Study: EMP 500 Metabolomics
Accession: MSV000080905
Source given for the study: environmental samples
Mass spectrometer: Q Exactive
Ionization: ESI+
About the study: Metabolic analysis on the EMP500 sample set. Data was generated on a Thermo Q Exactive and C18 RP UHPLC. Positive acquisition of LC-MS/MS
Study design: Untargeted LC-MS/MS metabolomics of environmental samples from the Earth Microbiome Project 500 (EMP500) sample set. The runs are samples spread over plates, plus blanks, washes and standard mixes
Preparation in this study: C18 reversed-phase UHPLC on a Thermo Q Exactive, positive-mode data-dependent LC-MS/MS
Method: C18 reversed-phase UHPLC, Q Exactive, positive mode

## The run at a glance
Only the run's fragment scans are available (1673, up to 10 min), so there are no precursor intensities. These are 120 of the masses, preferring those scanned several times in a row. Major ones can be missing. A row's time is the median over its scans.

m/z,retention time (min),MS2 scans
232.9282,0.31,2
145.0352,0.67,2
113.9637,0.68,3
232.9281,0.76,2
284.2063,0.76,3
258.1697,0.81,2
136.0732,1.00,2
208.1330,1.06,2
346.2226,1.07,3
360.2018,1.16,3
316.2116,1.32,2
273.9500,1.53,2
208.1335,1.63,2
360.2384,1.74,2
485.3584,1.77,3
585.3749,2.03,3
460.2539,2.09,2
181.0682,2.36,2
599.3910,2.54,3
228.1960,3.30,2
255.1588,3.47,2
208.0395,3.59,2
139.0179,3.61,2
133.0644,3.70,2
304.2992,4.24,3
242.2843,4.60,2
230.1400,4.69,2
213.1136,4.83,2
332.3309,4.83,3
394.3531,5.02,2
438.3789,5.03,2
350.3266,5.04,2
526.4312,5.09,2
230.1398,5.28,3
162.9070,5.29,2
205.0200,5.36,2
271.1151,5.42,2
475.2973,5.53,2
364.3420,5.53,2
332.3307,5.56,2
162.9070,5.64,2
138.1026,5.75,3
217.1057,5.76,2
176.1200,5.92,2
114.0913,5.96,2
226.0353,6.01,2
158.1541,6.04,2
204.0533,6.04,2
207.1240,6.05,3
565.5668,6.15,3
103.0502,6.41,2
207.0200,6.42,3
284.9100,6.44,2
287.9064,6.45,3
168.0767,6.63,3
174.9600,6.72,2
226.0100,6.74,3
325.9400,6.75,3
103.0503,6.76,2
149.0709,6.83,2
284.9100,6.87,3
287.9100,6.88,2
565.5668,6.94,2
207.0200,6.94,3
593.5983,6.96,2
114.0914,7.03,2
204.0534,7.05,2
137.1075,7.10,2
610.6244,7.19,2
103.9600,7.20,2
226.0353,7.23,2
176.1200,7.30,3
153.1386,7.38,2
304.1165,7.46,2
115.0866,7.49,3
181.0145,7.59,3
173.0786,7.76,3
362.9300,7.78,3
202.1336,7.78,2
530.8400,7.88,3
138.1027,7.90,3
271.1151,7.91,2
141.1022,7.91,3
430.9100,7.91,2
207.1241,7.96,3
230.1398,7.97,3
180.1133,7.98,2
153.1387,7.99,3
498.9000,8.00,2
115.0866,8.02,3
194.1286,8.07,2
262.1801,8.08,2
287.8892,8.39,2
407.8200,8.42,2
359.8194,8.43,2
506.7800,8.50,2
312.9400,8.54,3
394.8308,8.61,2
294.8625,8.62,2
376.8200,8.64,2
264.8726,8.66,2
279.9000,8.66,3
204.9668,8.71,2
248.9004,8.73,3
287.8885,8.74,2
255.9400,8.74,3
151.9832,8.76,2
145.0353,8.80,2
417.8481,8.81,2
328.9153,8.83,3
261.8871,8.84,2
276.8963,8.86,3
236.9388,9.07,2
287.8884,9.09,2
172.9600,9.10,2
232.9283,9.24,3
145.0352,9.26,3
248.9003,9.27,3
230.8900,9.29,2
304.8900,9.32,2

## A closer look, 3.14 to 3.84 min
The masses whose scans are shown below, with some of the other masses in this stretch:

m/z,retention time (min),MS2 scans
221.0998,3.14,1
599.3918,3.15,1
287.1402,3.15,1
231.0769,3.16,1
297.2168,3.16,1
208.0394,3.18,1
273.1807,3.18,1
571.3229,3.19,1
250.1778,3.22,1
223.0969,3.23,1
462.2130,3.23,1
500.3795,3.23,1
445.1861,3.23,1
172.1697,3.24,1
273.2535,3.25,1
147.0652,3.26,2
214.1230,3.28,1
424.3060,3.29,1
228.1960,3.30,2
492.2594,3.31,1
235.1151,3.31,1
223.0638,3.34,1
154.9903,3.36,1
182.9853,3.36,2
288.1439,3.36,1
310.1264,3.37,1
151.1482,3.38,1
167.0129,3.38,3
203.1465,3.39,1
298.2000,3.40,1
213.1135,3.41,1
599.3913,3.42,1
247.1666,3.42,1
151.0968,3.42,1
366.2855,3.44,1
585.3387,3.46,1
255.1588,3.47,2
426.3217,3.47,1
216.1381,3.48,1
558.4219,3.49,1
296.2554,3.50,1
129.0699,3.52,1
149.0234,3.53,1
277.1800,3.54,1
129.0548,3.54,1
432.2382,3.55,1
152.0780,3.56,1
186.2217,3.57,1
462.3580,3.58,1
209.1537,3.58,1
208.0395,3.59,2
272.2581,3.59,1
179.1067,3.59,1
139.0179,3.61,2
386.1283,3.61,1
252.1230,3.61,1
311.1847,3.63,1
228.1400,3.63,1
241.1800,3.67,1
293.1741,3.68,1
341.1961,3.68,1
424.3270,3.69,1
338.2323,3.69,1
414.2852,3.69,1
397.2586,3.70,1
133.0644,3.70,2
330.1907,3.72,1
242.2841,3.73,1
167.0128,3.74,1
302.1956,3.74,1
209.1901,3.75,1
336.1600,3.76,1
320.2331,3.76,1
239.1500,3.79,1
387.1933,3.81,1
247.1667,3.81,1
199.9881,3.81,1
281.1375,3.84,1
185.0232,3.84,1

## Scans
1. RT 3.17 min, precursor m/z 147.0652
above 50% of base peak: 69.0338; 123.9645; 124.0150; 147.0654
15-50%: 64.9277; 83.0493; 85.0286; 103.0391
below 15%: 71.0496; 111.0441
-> The ion is C6H11O4+. Some main peaks are unassigned, so the spectrum may be mixed.

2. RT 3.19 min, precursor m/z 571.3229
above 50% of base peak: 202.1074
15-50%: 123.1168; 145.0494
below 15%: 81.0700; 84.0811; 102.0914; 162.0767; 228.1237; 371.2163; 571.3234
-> Small ions: 123.1168 C9H15+, 81.0700 C6H9+. Tentative formulas, best first: C28H47N2O10+ 0.46.

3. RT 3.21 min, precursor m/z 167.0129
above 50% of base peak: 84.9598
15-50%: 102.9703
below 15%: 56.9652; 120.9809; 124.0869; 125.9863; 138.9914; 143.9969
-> Reads as inorganic or metal-containing ion. Estimated probability 0.80.

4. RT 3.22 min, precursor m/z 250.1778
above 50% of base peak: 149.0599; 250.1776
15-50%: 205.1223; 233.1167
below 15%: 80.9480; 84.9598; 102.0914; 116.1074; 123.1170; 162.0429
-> The ion is C13H25NNaO2+. Another ion of the same compound would help confirm this. Some main peaks are unassigned, so the spectrum may be mixed.

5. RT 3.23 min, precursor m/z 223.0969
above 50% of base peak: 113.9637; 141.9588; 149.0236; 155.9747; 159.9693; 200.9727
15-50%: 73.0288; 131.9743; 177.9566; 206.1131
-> Likely formula C12H14O4 ([M+H]+, ion C12H15O4+). Some main peaks are unassigned, so the spectrum may be mixed.

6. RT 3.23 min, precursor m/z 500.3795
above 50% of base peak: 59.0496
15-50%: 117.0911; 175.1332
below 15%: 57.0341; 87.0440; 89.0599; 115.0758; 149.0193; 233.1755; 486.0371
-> Likely PPG (8), CC(O)COC(C)COC(C)COC(C)COC(C)COC(C)COC(C)COC(C)CO (C24H50O9, [M+NH4]+). Estimated probability 0.72. Likely class: Organooxygen compounds.
Annotated peaks: 175.1332 C9H19O3+; 117.0911 C6H13O2+; 89.0599 C4H9O2+ (*COC(C)CO); 59.0496 C3H7O+; 57.0341 C3H5O+
Chance of each structure for C24H50O9 [M+NH4]+: PPG (8), CC(O)COC(C)COC(C)COC(C)COC(C)COC(C)COC(C)COC(C)CO: 72%; CC(O)COC(C)COC(C)COC(C)COCC(C)OCC(C)OCC(C)OCC(C)O: 6%; none of these: 22%

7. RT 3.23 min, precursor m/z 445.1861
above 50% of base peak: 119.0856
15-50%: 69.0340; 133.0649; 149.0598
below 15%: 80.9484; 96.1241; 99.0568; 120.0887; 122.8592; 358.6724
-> Likely formula C24H28O8 ([M+H]+, ion C24H29O8+). Estimated probability 0.86.
Annotated peaks: 149.0598 C9H9O2+; 133.0649 C9H9O+; 119.0856 C9H11+; 69.0340 C4H5O+

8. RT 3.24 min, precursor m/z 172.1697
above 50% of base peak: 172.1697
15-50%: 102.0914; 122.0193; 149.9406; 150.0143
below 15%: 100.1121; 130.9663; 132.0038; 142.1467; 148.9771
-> Likely formula C10H21NO ([M+H]+, ion C10H22NO+).

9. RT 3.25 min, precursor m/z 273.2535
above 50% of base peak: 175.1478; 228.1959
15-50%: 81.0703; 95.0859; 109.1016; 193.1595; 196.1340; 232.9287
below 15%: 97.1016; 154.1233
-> Neutral losses: C2H7N to 228.1959. Small ions: 97.1016 C7H13+. Tentative formulas, best first: C15H33N2O2+ 0.13.

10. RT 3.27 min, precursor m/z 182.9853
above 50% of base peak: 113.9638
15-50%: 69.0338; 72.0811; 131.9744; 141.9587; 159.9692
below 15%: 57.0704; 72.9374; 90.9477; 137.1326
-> Probably not a sample metabolite as such: iron adduct ion, FeC5H7N2O2+. Estimated probability 0.82.

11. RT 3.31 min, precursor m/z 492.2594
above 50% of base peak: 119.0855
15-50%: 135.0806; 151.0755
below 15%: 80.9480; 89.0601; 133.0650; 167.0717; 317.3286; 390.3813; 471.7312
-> Ion formula probably C26H38NO8+. Estimated probability 0.51.
Annotated peaks: 151.0755 C9H11O2+; 135.0806 C9H11O+; 133.0650 C9H9O+; 119.0855 C9H11+; 89.0601 C4H9O2+

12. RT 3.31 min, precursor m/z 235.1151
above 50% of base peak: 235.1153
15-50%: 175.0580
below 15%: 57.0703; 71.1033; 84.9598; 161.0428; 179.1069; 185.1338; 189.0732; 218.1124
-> Ion formula probably C14H19OS+. Estimated probability 0.74.
Annotated peaks: 235.1153 C14H19OS+ (precursor); 218.1124 C14H18S+•; 189.0732 C12H13S+ (C2H6O lost); 175.0580 C11H11S+ (C3H8O lost); 161.0428 C10H9S+ (C4H10O lost); 57.0703 C4H9+

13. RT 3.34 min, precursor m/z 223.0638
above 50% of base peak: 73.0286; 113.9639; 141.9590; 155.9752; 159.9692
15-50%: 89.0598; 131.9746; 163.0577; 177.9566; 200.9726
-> Probably not a sample metabolite as such: iron adduct ion, FeC8H15N4+. Estimated probability 0.66.

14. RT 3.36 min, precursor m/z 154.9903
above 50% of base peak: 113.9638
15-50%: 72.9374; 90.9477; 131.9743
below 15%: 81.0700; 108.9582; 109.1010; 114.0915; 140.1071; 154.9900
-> Reads as inorganic or metal-containing ion. Estimated probability 0.80.

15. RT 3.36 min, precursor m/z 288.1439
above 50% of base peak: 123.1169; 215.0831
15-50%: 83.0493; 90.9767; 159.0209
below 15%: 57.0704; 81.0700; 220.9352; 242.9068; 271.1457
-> Small ions: 123.1169 C9H15+, 83.0493 C5H7O+, 81.0700 C6H9+, 57.0704 C4H9+.

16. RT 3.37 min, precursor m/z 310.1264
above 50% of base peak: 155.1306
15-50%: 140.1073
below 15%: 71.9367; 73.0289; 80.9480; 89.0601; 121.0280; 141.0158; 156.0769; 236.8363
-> Small ions: 156.0769 C6H10N3O2+, 140.1073 C8H14NO+, 89.0601 C4H9O2+, 73.0289 C3H5O2+. Tentative formulas, best first: C13H21NNaO6+ 0.13.

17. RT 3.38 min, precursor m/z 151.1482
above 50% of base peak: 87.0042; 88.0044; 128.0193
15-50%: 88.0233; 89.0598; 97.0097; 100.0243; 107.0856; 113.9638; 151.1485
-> The ion is C11H19+. This scan alone may not settle the call. Some main peaks are unassigned, so the spectrum may be mixed.

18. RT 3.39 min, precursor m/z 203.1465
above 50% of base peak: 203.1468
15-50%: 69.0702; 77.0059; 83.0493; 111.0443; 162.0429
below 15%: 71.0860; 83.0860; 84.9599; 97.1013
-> Likely formula C11H22OS ([M+H]+, ion C11H23OS+). This scan alone may not settle the call. Estimated probability 0.70.
Annotated peaks: 203.1468 C11H23OS+ (precursor); 97.1013 C7H13+; 83.0860 C6H11+; 83.0493 C5H7O+; 77.0059 C2H5OS+; 71.0860 C5H11+; 69.0702 C5H9+

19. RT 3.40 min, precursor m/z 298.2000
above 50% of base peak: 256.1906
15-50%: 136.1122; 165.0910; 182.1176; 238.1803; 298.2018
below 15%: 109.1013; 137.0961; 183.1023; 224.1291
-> Ion formula probably C16H28NO4+. Estimated probability 0.81.
Annotated peaks: 298.2018 C16H28NO4+ (precursor); 256.1906 C14H26NO3+ (C2H2O lost); 238.1803 C14H24NO2+ (C2H4O2 lost); 224.1291 C12H18NO3+ (C4H10O lost); 183.1023 C10H15O3+; 182.1176 C10H16NO2+; 165.0910 C10H13O2+; 137.0961 C9H13O+; 136.1122 C9H14N+; 109.1013 C8H13+

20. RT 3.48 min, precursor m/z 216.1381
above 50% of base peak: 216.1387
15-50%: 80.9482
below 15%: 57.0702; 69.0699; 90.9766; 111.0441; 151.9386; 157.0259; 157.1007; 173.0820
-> The ion is C14H18NO+. This scan alone may not settle the call.

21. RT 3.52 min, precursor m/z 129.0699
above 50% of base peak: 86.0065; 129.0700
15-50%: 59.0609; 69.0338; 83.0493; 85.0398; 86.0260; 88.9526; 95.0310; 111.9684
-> Ion formula probably C10H9+. Possibly formed in the source. Some main peaks are unassigned, so the spectrum may be mixed.

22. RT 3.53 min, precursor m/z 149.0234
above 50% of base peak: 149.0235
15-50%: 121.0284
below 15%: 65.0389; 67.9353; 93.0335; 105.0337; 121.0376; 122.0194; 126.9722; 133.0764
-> The ion is C8H5O3+. Estimated probability 1.00.
Annotated peaks: 149.0235 C8H5O3+ (precursor); 121.0284 C7H5O2+ (CO lost); 105.0337 C7H5O+ (CO2 lost); 93.0335 C6H5O+ (C2O2 lost); 65.0389 C5H5+ (C3O3 lost)

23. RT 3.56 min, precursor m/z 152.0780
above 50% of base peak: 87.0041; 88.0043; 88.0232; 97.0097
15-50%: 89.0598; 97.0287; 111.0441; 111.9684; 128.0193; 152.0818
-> Not annotated.

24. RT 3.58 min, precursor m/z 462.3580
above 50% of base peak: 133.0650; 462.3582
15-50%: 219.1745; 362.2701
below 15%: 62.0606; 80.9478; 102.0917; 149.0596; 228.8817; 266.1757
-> Ion formula probably C28H48NO4+. Estimated probability 0.78.
Annotated peaks: 462.3582 C28H48NO4+ (precursor); 362.2701 C22H36NO3+; 266.1757 C15H24NO3+; 219.1745 C15H23O+; 149.0596 C9H9O2+; 133.0650 C9H9O+; 102.0917 C5H12NO+; 62.0606 C2H8NO+
Chance of each structure for C28H47NO4 [M+H]+: CC(C)(C)c1cc(CCC(=O)OCCN2C(C)(C)CC(O)CC2(C)C)cc(C(C)(C)C)c1O (in silico): 10%; CCCCc1cc(CCC(=O)OCCN2C(C)(C)CC(O)CC2(C)C)cc(CCCC)c1O: 10%; CC(C)(C)c1cc(CCC(=O)OC2CC(C)(C)N(CCO)C(C)(C)C2)cc(C(C)(C)C)c1O: 5%; none of these: 75%

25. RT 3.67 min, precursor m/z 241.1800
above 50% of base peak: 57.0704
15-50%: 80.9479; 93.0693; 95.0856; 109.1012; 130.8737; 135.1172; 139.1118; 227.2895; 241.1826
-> The ion is C14H25O3+. Estimated probability 0.98.
Annotated peaks: 241.1826 C14H25O3+ (precursor); 139.1118 C9H15O+; 135.1172 C10H15+; 109.1012 C8H13+; 95.0856 C7H11+; 93.0693 C7H9+; 57.0704 C4H9+
Chance of each structure for C14H24O3 [M+H]+: 1-(2-bicyclo[2.2.1]heptanyloxy)ethyl 2-methylbutanoate, CCC(C)C(=O)OC(C)OC1CC2CCC1C2: 17%; CCC(C)C(=O)OC1CC2CC1CC2(O)CC: 4%; none of these: 79%

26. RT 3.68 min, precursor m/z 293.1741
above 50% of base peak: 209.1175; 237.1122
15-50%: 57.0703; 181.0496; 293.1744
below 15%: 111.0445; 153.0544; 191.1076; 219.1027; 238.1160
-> The ion is C17H25O4+. Estimated probability 0.99.
Annotated peaks: 293.1744 C17H25O4+ (precursor); 237.1122 C13H17O4+ (C4H8 lost); 219.1027 C13H15O3+ (C4H10O lost); 209.1175 C12H17O3+ (C5H8O lost); 191.1076 C12H15O2+; 181.0496 C9H9O4+; 153.0544 C8H9O3+; 111.0445 C6H7O2+; 57.0703 C4H9+

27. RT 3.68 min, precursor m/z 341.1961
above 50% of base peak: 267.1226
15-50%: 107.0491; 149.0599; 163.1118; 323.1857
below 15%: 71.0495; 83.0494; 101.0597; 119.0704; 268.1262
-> The ion is C18H29O6+. Estimated probability 1.00. Likely class: Benzene and substituted derivatives.
Annotated peaks: 323.1857 C18H27O5+ (H2O lost); 267.1226 C14H19O5+ (C4H10O lost); 163.1118 C11H15O+; 149.0599 C9H9O2+; 119.0704 C5H11O3+; 107.0491 C7H7O+; 101.0597 C5H9O2+; 83.0494 C5H7O+; 71.0495 C4H7O+

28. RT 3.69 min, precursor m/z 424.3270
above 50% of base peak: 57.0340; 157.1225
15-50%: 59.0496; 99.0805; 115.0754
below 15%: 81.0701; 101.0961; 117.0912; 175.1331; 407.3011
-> Tentatively C=CCOCC(C)OCC(C)OCC(C)OCC(C)OCC(C)OCC(C)O (C21H42O7, [M+NH4]+). Estimated probability 0.61.
Annotated peaks: 407.3011 C21H43O7+ (NH3 lost); 157.1225 C9H17O2+; 117.0912 C6H13O2+; 115.0754 C6H11O2+; 101.0961 C6H13O+; 99.0805 C6H11O+; 81.0701 C6H9+; 59.0496 C3H7O+; 57.0340 C3H5O+
Chance of each structure for C21H42O7 [M+NH4]+: C=CCOCC(C)OCC(C)OCC(C)OCC(C)OCC(C)OCC(C)O: 61%; C=CCOC(C)COC(C)COC(C)COC(C)COC(C)COC(C)CO (in silico): 3%; none of these: 36%

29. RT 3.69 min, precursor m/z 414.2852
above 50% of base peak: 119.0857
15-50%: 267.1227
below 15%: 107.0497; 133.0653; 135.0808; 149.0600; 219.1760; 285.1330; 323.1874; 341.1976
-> Tentatively CC(C)(C)c1cc(CCC(=O)OCC(CO)(CO)CO)cc(C(C)(C)C)c1O (C22H36O6, [M+NH4]+). Estimated probability 0.64.
Annotated peaks: 285.1330 C14H21O6+; 149.0600 C9H9O2+; 135.0808 C9H11O+; 133.0653 C9H9O+; 119.0857 C9H11+; 107.0497 C7H7O+
Chance of each structure for C22H36O6 [M+NH4]+: CC(C)(C)c1cc(CCC(=O)OCC(CO)(CO)CO)cc(C(C)(C)C)c1O: 64%; none of these: 36%

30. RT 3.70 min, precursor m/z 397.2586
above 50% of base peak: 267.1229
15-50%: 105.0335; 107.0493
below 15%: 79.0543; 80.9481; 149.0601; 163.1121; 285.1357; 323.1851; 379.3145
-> Appears at about the same time as scan 29, and the two masses fit one molecule, C22H36O6, as [M+NH4]+ there and [M+H]+ here. That would make the ion C22H37O6+.
Annotated peaks: 323.1851 C18H27O5+ (C4H10O lost); 267.1229 C14H19O5+; 163.1121 C11H15O+; 149.0601 C9H9O2+; 107.0493 C7H7O+; 105.0335 C7H5O+; 79.0543 C6H7+

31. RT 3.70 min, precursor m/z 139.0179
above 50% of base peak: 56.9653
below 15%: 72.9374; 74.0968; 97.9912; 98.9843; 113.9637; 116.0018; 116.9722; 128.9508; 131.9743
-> Reads as inorganic or metal-containing ion. Estimated probability 0.80.

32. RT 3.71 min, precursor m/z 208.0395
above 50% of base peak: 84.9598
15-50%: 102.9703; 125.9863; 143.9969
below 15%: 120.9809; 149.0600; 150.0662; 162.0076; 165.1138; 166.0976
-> Probably not a sample metabolite as such: calcium adduct ion, CaC7H10N3O2+. Estimated probability 0.80.

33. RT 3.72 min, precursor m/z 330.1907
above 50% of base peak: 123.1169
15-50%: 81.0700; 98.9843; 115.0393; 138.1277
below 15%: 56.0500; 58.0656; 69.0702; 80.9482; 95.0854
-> Ion formula probably C16H28NO6+. Estimated probability 0.79.
Annotated peaks: 138.1277 C9H16N+; 123.1169 C9H15+; 115.0393 C5H7O3+; 81.0700 C6H9+; 69.0702 C5H9+; 58.0656 C3H8N+; 56.0500 C3H6N+

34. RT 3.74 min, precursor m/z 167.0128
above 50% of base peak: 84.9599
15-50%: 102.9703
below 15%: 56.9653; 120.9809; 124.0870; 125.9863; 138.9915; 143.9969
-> Reads as inorganic or metal-containing ion. Estimated probability 0.80.

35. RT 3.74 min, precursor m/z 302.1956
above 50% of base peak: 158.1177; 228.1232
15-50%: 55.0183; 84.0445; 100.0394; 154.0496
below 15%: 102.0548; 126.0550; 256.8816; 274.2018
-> Likely formula C15H27NO5 ([M+H]+, ion C15H28NO5+). Estimated probability 0.87.
Annotated peaks: 274.2018 C14H28NO4+ (CO lost); 228.1232 C11H18NO4+ (C4H10O lost); 158.1177 C8H16NO2+; 154.0496 C7H8NO3+; 126.0550 C6H8NO2+; 102.0548 C4H8NO2+; 100.0394 C4H6NO2+; 84.0445 C4H6NO+; 55.0183 C3H3O+

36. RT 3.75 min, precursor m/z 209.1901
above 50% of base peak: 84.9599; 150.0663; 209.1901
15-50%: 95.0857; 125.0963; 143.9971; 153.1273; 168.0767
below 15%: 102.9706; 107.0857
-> The ion is C14H25O+. Some main peaks are unassigned, so the spectrum may be mixed.

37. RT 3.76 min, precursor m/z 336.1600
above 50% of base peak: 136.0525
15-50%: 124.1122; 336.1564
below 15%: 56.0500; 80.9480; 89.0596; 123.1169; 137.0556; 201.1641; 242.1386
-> Tentative formulas, best first: C21H22NO3+ 0.88. Assuming C21H22NO3+: fragments: 124.1122 C8H14N+, 123.1169 C9H15+.

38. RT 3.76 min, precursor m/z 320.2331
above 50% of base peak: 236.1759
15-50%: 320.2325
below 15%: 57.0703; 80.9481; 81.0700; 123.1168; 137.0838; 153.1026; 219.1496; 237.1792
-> Tentative formulas, best first: C18H30N3O2+ 0.83. If right, neutral C18H29N3O2, [M+H]+. Assuming C18H30N3O2+: assigned product ions: 236.1759 C13H22N3O+, 219.1496 C13H19N2O+, 123.1168 C9H15+, 81.0700 C6H9+.

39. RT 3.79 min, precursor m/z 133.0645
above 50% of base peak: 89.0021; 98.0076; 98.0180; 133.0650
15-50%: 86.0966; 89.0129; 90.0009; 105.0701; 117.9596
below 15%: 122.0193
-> Neutral losses: CO to 105.0701. Small ions: 105.0701 C8H9+, 86.0966 C5H12N+.

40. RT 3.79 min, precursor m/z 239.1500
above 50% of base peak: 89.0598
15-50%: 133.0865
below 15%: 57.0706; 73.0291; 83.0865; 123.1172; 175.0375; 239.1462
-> Likely pentaethylene glycol, OCCOCCOCCOCCOCCO (C10H22O6, [M+H]+). Estimated probability 0.88.
Annotated peaks: 133.0865 C6H13O3+ (*CCOCCOCCO); 123.1172 C9H15+; 89.0598 C4H9O2+ (*CCOCCO); 83.0865 C6H11+; 73.0291 C3H5O2+; 57.0706 C4H9+
Chance of each structure for C10H22O6 [M+H]+: pentaethylene glycol, OCCOCCOCCOCCOCCO: 88%; none of these: 12%

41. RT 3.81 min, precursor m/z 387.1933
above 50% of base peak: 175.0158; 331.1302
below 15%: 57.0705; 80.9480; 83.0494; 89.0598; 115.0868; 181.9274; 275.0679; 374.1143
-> Ion formula probably C19H32O6P+. Estimated probability 0.66.
Annotated peaks: 331.1302 C15H24O6P+ (C4H8 lost); 275.0679 C11H16O6P+; 175.0158 C6H8O4P+; 89.0598 C4H9O2+; 83.0494 C5H7O+; 57.0705 C4H9+
Chance of each structure for C19H31O6P [M+H]+: CC(C)(C)c1ccc(OP2(=O)OCC(CO)(CO)CO2)c(C(C)(C)C)c1 (in silico): 18%; none of these: 82%

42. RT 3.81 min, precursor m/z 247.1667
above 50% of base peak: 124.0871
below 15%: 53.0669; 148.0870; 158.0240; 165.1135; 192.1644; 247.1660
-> Ion formula probably C12H19N6+. Estimated probability 0.74.
Annotated peaks: 247.1660 C12H19N6+ (precursor); 124.0871 C6H10N3+

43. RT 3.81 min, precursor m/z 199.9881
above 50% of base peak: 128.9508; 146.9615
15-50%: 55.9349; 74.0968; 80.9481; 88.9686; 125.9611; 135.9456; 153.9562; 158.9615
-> Reads as inorganic or metal-containing ion. Estimated probability 0.80.

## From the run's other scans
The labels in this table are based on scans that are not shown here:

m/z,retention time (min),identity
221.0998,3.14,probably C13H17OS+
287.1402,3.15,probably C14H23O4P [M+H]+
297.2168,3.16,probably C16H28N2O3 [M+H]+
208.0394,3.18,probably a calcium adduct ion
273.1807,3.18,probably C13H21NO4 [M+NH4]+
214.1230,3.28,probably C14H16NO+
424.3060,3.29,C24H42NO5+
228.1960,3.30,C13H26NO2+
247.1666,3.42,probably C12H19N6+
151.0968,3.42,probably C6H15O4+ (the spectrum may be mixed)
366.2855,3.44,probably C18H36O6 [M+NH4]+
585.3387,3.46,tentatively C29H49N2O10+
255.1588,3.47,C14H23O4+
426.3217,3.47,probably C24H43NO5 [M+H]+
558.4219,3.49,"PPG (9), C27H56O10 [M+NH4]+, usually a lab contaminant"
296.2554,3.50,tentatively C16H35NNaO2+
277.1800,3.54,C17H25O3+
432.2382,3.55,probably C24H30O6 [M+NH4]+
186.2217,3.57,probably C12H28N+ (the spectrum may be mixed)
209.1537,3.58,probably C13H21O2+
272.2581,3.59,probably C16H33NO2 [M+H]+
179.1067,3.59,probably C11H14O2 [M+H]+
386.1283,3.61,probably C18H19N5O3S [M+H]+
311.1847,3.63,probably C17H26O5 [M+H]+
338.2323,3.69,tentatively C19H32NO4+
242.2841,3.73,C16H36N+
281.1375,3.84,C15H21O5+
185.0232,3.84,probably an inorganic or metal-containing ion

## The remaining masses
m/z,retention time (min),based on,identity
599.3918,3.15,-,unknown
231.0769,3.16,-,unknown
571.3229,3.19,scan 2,unknown
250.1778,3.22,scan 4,probably C13H25NNaO2+ (the spectrum may be mixed)
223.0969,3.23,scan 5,probably C12H14O4 [M+H]+ (the spectrum may be mixed)
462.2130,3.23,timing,probably [M+NH4]+ of the molecule that gives 445.1861 (C24H28O8)
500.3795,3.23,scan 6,"likely PPG (8), C24H50O9 [M+NH4]+, usually a lab contaminant"
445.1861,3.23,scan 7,probably C24H28O8 [M+H]+
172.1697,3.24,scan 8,probably C10H21NO [M+H]+
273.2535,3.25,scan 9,unknown
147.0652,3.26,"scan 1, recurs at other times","probably C6H11O4+ (the spectrum may be mixed) (perhaps background, or a peak's tail)"
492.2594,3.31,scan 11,tentatively C26H38NO8+
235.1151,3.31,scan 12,tentatively C14H19OS+
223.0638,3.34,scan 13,probably an iron adduct ion
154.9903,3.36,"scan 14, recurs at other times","probably an inorganic or metal-containing ion (perhaps background, or a peak's tail)"
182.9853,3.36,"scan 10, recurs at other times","probably an iron adduct ion (perhaps background, or a peak's tail)"
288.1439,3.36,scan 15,unknown
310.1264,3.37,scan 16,unknown
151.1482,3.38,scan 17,probably C11H19+ (the spectrum may be mixed)
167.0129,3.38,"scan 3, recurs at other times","probably an inorganic or metal-containing ion (perhaps background, or a peak's tail)"
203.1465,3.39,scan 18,probably C11H22OS [M+H]+
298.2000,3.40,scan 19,tentatively C16H28NO4+
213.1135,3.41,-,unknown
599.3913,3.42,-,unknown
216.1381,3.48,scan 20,probably C14H18NO+
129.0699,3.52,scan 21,tentatively C10H9+ (the spectrum may be mixed)
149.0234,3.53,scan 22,C8H5O3+
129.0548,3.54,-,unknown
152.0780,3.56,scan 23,unknown
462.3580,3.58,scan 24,tentatively C28H48NO4+
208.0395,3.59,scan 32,probably a calcium adduct ion
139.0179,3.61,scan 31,probably an inorganic or metal-containing ion
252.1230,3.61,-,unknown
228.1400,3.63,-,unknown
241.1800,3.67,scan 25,C14H25O3+
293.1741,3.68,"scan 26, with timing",probably [M+H-H2O]+ of the molecule that gives 311.1847 (C17H26O5)
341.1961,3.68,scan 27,C18H29O6+
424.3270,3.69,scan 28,"tentatively C=CCOCC(C)OCC(C)OCC(C)OCC(C)OCC(C)OCC(C)O, C21H42O7 [M+NH4]+, usually a lab contaminant"
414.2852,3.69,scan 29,"tentatively CC(C)(C)c1cc(CCC(=O)OCC(CO)(CO)CO)cc(C(C)(C)C)c1O, C22H36O6 [M+NH4]+, usually a lab contaminant"
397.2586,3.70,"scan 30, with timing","probably [M+H]+ of the molecule that gives 414.2852 (C22H36O6), usually a lab contaminant"
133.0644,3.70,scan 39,unknown
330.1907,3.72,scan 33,tentatively C16H28NO6+
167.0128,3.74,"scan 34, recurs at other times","probably an inorganic or metal-containing ion (perhaps background, or a peak's tail)"
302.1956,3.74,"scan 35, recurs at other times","probably C15H27NO5 [M+H]+ (perhaps background, or a peak's tail)"
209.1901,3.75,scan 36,probably C14H25O+ (the spectrum may be mixed)
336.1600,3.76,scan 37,unknown
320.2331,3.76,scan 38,unknown
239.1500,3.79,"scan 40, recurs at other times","likely pentaethylene glycol, C10H22O6 [M+H]+, usually a lab contaminant (perhaps background, or a peak's tail)"
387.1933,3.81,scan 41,tentatively C19H32O6P+
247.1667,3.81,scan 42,tentatively C12H19N6+
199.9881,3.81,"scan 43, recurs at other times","probably an inorganic or metal-containing ion (perhaps background, or a peak's tail)"

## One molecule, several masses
- At 3.23 min, 2 masses probably come from one molecule, C24H28O8: 445.1861 [M+H]+ and 462.2130 [M+NH4]+.
- At 3.63 min, 2 masses probably come from one molecule, C17H26O5: 311.1847 [M+H]+ and 293.1741 [M+H-H2O]+.
- At 3.69 min, 2 masses probably come from one molecule, tentatively CC(C)(C)c1cc(CCC(=O)OCC(CO)(CO)CO)cc(C(C)(C)C)c1O (C22H36O6), usually a lab contaminant: 414.2852 [M+NH4]+ and 397.2586 [M+H]+.